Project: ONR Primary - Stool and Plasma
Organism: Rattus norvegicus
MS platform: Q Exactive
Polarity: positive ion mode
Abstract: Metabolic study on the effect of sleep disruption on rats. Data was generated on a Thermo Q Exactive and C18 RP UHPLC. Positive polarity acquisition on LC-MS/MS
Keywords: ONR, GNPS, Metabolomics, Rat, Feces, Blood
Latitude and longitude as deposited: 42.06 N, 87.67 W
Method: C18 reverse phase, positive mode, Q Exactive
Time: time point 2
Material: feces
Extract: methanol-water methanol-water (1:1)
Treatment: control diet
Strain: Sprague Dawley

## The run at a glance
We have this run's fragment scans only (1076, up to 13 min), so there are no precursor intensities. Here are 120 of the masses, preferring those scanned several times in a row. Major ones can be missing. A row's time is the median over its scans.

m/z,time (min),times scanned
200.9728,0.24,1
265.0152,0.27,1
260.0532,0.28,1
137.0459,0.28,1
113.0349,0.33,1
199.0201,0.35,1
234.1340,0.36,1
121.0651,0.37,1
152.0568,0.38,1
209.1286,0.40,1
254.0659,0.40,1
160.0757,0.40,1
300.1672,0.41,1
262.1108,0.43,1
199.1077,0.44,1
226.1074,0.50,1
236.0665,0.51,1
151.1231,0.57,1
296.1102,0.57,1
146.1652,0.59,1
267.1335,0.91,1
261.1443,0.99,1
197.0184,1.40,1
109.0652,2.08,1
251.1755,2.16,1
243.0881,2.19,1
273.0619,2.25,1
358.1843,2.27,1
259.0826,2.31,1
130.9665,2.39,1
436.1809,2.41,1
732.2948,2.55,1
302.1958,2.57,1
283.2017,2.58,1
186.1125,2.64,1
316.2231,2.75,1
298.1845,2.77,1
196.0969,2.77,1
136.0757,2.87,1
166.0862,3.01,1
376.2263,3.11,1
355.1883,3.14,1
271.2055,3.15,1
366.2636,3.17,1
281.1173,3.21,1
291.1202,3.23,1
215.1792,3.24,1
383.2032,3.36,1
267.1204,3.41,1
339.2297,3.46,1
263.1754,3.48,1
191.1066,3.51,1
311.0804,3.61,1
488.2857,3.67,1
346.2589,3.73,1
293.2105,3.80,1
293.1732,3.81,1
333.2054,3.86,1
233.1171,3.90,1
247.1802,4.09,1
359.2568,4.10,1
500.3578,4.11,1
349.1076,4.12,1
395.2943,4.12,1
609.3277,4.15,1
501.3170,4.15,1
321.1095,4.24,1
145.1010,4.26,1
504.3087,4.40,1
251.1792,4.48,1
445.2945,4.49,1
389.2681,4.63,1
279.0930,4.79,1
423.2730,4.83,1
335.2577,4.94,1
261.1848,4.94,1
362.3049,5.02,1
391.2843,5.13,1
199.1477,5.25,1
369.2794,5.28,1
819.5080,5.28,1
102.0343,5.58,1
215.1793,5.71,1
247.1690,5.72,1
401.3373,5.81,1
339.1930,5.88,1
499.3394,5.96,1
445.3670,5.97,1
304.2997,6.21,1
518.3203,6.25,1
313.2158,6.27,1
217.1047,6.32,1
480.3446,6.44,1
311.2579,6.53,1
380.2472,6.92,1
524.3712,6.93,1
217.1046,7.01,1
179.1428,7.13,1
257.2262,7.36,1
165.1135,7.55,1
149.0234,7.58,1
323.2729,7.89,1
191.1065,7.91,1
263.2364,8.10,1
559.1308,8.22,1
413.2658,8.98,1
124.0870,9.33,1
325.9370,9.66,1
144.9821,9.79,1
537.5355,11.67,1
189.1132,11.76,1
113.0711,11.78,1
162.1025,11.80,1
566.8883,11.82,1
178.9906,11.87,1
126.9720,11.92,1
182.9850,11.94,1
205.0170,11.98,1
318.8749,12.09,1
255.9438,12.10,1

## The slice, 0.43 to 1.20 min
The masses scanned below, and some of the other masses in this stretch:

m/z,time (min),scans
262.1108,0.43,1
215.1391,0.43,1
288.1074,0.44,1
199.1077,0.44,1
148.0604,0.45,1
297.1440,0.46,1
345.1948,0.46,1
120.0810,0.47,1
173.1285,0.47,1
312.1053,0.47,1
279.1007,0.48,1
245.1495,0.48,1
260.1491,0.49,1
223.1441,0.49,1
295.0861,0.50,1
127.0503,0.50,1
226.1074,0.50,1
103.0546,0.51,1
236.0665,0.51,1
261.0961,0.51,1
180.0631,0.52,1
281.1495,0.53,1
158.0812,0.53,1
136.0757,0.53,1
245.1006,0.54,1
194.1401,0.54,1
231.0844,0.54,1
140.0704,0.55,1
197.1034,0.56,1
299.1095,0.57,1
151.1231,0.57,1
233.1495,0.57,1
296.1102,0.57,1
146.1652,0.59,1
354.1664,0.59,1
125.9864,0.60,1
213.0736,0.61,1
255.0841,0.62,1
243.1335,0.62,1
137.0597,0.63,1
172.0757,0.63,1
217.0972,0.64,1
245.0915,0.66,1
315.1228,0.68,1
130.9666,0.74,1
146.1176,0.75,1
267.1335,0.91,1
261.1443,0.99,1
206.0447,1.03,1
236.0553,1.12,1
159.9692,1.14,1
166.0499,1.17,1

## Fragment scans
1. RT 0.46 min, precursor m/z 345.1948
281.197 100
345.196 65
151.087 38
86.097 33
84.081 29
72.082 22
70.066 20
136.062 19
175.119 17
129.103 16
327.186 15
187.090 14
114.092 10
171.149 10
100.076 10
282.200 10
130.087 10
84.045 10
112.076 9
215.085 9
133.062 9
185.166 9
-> Mass differences fit H2O to 327.186. Ranked ion formulas (unconfirmed): C15H29N4O3S+ 0.65. The first would be C15H28N4O3S as [M+H]+. Assuming C15H29N4O3S+: assigned product ions: 327.186 C15H27N4O2S+, 281.197 C14H25N4O2+, 215.085 C9H15N2O2S+, 187.090 C8H15N2OS+, 185.166 C10H21N2O+, 175.119 C6H15N4O2+, 171.149 C9H19N2O+, 151.087 C8H11N2O+, 133.062 C4H9N2O3+, 130.087 C6H12NO2+, 129.103 C6H13N2O+, 114.092 C6H12NO+, 112.076 C6H10NO+, 100.076 C5H10NO+, 86.097 C5H12N+, 84.081 C5H10N+, 84.045 C4H6NO+, 72.082 C4H10N+, 70.066 C4H8N+. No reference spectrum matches.

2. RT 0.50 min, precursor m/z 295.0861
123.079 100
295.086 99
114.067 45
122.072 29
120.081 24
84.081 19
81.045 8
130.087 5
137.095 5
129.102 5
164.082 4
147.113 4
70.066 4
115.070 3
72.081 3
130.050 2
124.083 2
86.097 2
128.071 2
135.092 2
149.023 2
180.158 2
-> Likely formula C12H14N4O3S ([M+H]+, ion C12H15N4O3S+).
Chance of each structure for C12H14N4O3S [M+H]+: Cc1ncc(Cn2c(C)c(CC(=O)O)sc2=O)c(N)n1 (in silico), p=0.13 | something else, p=0.87
Peaks: 81.045 C4H5N2+ | 84.081 C5H10N+ | 114.067 C4H8N3O+ | 120.081 C8H10N+ | 122.072 C6H8N3+ | 123.079 C6H9N3+• | 130.087 C6H12NO2+ | 164.082 C8H10N3O+ | 295.086 precursor

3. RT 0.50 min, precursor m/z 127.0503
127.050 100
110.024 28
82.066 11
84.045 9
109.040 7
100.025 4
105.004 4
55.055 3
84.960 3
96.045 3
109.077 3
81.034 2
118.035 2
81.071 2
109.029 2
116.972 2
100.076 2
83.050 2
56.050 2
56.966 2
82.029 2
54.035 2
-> [M+H]+ of C5H6N2O2, probably Thymine, Cc1cnc(O)nc1O.
Chance of each structure for C5H6N2O2 [M+H]+: Thymine, Cc1cnc(O)nc1O, p=0.85 | something else, p=0.15
Peaks: 54.035 C3H4N+ | 55.055 C4H7+ | 56.050 C3H6N+ | 82.029 C4H4NO+ | 84.045 C4H6NO+ | 109.040 C5H5N2O+ | 110.024 C5H4NO2+ | 127.050 precursor

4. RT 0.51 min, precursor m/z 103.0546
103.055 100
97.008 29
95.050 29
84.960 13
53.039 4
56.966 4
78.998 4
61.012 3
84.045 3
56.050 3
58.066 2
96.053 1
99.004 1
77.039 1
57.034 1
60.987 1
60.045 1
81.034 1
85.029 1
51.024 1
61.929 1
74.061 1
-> Best ion formula, uncertain: C8H7+. Another ion of the same compound would help confirm this.

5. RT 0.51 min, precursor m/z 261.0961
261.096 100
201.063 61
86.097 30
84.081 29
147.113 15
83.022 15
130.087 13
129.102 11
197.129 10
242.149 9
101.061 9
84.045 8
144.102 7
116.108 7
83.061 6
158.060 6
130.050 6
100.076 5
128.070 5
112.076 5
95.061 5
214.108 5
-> Fragments with one fitting formula: 130.087 C6H12NO2+, 130.050 C5H8NO3+, 129.102 C6H13N2O+, 112.076 C6H10NO+, 100.076 C5H10NO+, 95.061 C5H7N2+, 86.097 C5H12N+, 84.081 C5H10N+, 84.045 C4H6NO+, 83.061 C4H7N2+. Often a marker: 86.097 (leucine or isoleucine immonium), 84.081 (lysine or pipecolate immonium); isomers are possible. No confident formula. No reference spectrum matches.

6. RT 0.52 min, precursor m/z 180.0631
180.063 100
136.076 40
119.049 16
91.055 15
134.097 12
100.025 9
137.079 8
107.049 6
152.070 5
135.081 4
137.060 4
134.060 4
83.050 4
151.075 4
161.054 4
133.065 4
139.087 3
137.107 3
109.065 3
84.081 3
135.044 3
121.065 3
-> Composition C7H11NNaO3+; not identified further. Another ion of the same compound would help confirm this.

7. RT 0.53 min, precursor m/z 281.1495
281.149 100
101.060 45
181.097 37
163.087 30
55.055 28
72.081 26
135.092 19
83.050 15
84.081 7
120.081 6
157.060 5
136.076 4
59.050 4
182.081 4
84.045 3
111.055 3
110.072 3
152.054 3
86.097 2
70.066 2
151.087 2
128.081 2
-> Composition C14H21N2O4+; not identified further. Class: Carboxylic acids and derivatives. This scan alone may not settle the call.
Peaks: 55.055 C4H7+ | 59.050 C3H7O+ | 70.066 C4H8N+ | 72.081 C4H10N+ | 83.050 C5H7O+ | 84.045 C4H6NO+ | 84.081 C5H10N+ | 86.097 C5H12N+ | 101.060 C5H9O2+ | 111.055 C5H7N2O+ | 120.081 C8H10N+ | 135.092 C8H11N2+ | 136.076 C8H10NO+ | 151.087 C8H11N2O+ | 157.060 C6H9N2O3+ | 163.087 C9H11N2O+ | 181.097 C9H13N2O2+ | 182.081 C9H12NO3+ | 281.149 precursor

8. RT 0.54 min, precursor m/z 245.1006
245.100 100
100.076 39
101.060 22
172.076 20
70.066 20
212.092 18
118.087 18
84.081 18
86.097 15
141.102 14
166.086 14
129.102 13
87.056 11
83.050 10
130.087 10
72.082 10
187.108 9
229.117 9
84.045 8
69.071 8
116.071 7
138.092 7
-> Fragments with one fitting formula: 141.102 C7H13N2O+, 138.092 C8H12NO+, 116.071 C5H10NO2+, 101.060 C5H9O2+, 100.076 C5H10NO+, 87.056 C3H7N2O+, 86.097 C5H12N+, 84.081 C5H10N+, 83.050 C5H7O+, 70.066 C4H8N+. Often a marker: 86.097 (leucine or isoleucine immonium), 84.081 (lysine or pipecolate immonium), 70.066 (proline immonium); isomers are possible. No confident formula. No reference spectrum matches.

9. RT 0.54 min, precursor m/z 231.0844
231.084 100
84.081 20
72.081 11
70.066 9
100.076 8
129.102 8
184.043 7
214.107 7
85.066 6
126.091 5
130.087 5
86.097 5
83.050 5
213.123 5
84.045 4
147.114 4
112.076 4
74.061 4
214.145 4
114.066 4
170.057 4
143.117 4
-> Fragments with one fitting formula: 126.091 C7H12NO+, 114.066 C4H8N3O+, 112.076 C6H10NO+, 100.076 C5H10NO+, 84.081 C5H10N+, 84.045 C4H6NO+, 72.081 C4H10N+. Often a marker: 84.081 (lysine or pipecolate immonium), 84.045 (glutamate or glutamine fragment); isomers are possible. No confident formula. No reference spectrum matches.

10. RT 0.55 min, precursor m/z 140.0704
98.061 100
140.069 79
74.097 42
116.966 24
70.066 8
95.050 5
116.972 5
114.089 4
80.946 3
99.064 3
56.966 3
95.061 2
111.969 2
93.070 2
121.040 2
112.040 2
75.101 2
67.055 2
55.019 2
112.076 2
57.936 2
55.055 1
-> Mass differences fit C2H2O to 98.061. Fragments with one fitting formula: 98.061 C5H8NO+, 95.050 C6H7O+, 74.097 C4H12N+, 70.066 C4H8N+. No confident formula. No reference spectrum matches.

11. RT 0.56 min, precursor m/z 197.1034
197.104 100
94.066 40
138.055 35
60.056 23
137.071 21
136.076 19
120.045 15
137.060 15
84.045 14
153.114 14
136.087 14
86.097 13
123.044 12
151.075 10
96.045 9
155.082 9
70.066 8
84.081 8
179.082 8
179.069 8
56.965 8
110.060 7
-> Best ion formula, uncertain: C8H13N4O2+.
Peaks: 70.066 C4H8N+ | 84.045 C4H6NO+ | 84.081 C5H10N+ | 86.097 C5H12N+ | 94.066 C6H8N+ | 96.045 C5H6NO+ | 110.060 C6H8NO+ | 120.045 C7H6NO+ | 136.087 C7H10N3+ | 137.071 C7H9N2O+ | 138.055 C7H8NO2+ | 151.075 C7H9N3O+• | 153.114 C7H13N4+ | 155.082 C7H11N2O2+ | 179.069 C8H9N3O2+• | 197.104 precursor

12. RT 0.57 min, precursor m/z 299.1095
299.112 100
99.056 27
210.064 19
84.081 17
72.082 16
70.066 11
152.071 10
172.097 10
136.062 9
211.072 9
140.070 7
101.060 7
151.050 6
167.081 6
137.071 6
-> Fragments with one fitting formula: 152.071 C8H10NO2+, 136.062 C5H6N5+, 101.060 C5H9O2+, 99.056 C4H7N2O+, 84.081 C5H10N+. Often a marker: 136.062 (protonated adenine), 84.081 (lysine or pipecolate immonium); isomers are possible. Ranked ion formulas (unconfirmed): C10H15N6O5+ 0.47. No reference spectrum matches.

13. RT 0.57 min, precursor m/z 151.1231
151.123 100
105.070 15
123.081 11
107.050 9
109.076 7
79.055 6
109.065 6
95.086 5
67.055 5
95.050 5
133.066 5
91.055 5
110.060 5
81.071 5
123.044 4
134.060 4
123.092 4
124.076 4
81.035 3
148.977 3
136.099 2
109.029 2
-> Composition C9H15N2+; not identified further.

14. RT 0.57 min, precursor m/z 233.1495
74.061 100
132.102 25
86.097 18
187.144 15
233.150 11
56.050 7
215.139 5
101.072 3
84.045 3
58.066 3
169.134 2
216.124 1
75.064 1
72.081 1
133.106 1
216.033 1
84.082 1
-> Likely formula C10H20N2O4 ([M+H]+, ion C10H21N2O4+).
Peaks: 56.050 C3H6N+ | 74.061 C3H8NO+ | 86.097 C5H12N+ | 132.102 C6H14NO2+ | 187.144 C9H19N2O2+ | 215.139 C10H19N2O3+ | 233.150 precursor

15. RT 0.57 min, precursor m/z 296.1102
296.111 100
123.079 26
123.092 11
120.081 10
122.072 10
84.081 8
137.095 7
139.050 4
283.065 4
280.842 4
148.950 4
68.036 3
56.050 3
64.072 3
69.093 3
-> Composition C12H19NNaO6+; not identified further. Another ion of the same compound would help confirm this.

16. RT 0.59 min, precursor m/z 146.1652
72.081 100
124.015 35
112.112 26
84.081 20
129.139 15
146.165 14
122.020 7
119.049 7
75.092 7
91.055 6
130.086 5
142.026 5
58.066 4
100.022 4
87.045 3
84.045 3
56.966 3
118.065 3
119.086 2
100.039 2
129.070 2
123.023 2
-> [M+H]+ of C7H19N3; best candidate, uncertain: spermidine, NCCCCNCCCN.
Chance of each structure for C7H19N3 [M+H]+: spermidine, NCCCCNCCCN, p=0.50 | something else, p=0.50
Peaks: 72.081 C4H10N+ | 75.092 C3H11N2+ | 129.139 C7H17N2+ | 146.165 precursor

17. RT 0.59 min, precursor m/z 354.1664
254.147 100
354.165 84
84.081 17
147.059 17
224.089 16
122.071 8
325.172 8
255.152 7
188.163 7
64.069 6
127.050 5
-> Fragments with one fitting formula: 127.050 C5H7N2O2+, 122.071 C6H8N3+, 84.081 C5H10N+. Often a marker: 84.081 (lysine or pipecolate immonium); isomers are possible. No confident formula. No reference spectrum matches.

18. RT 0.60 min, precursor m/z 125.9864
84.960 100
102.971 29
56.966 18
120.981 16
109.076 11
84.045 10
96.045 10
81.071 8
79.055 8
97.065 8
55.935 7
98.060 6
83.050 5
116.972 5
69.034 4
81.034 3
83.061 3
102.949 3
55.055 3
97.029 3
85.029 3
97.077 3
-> Probably not a sample metabolite as such: calcium adduct ion, CaC3H4NO2+.

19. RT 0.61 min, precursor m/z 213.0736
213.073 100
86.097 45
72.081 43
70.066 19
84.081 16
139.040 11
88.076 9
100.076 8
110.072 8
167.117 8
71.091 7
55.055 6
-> Fragments with one fitting formula: 139.040 C7H7O3+. No confident formula. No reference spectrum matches.

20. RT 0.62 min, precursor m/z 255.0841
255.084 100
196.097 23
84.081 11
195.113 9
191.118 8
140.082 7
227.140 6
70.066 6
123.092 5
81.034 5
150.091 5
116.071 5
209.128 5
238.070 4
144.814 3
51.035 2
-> Fragments with one fitting formula: 140.082 C6H10N3O+, 123.092 C7H11N2+, 116.071 C5H10NO2+, 84.081 C5H10N+, 81.034 C5H5O+. Often a marker: 84.081 (lysine or pipecolate immonium); isomers are possible. No confident formula. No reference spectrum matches.

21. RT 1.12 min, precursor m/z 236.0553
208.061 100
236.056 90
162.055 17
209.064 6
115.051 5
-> Likely formula C11H9NO5 ([M+H]+, ion C11H10NO5+).
Peaks: 162.055 C9H8NO2+ | 208.061 C10H10NO4+ | 236.056 precursor

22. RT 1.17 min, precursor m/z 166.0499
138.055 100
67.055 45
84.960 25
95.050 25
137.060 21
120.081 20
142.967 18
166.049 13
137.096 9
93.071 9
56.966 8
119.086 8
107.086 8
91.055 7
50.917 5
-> Composition C8H8NO3+; not identified further.
Peaks: 67.055 C5H7+ | 91.055 C7H7+ | 95.050 C6H7O+ | 138.055 C7H8NO2+ | 166.049 precursor

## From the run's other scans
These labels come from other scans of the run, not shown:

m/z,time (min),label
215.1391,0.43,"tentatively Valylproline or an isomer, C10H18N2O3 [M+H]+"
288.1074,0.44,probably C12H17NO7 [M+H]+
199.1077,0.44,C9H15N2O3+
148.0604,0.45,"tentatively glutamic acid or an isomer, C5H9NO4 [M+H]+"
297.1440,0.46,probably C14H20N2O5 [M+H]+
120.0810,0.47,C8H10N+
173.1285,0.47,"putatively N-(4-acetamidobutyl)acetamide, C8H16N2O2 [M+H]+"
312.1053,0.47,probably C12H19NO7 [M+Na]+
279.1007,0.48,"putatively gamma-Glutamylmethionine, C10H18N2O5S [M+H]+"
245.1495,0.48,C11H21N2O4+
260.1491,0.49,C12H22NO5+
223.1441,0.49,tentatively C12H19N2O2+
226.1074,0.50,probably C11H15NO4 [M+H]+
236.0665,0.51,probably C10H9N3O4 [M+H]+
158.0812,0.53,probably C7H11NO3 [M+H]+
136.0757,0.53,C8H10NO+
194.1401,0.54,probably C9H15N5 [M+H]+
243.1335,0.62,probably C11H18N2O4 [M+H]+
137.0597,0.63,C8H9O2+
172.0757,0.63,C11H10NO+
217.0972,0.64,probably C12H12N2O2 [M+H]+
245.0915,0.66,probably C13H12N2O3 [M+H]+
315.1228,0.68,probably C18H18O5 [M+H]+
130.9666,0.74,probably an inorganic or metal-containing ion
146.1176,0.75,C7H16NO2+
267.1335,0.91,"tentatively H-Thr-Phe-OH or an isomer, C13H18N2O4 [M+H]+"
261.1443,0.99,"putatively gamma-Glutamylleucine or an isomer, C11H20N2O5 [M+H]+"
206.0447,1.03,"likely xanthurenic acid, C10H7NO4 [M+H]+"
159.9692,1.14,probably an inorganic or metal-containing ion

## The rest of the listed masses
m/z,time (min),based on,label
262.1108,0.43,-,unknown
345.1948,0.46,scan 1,unknown
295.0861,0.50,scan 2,probably C12H14N4O3S [M+H]+
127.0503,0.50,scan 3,"likely Thymine, C5H6N2O2 [M+H]+"
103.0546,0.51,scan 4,tentatively C8H7+
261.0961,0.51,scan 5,unknown
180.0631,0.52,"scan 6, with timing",probably [M+Na]+ of the molecule that gives 158.0812 (C7H11NO3)
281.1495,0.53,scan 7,probably C14H21N2O4+
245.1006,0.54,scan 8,unknown
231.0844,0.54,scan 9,unknown
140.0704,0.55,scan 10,unknown
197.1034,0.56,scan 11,tentatively C8H13N4O2+
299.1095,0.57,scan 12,unknown
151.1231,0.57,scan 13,probably C9H15N2+
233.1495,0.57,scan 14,probably C10H20N2O4 [M+H]+
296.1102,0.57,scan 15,probably C12H19NNaO6+
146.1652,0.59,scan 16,"tentatively spermidine, C7H19N3 [M+H]+"
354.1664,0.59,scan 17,unknown
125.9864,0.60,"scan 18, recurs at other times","probably a calcium adduct ion (perhaps background, or a peak's tail)"
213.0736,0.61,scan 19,unknown
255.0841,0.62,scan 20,unknown
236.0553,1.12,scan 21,probably C11H9NO5 [M+H]+
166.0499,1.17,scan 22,C8H8NO3+

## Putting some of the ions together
- At 0.53 min, 2 masses probably come from one molecule, C7H11NO3: 158.0812 [M+H]+ and 180.0631 [M+Na]+.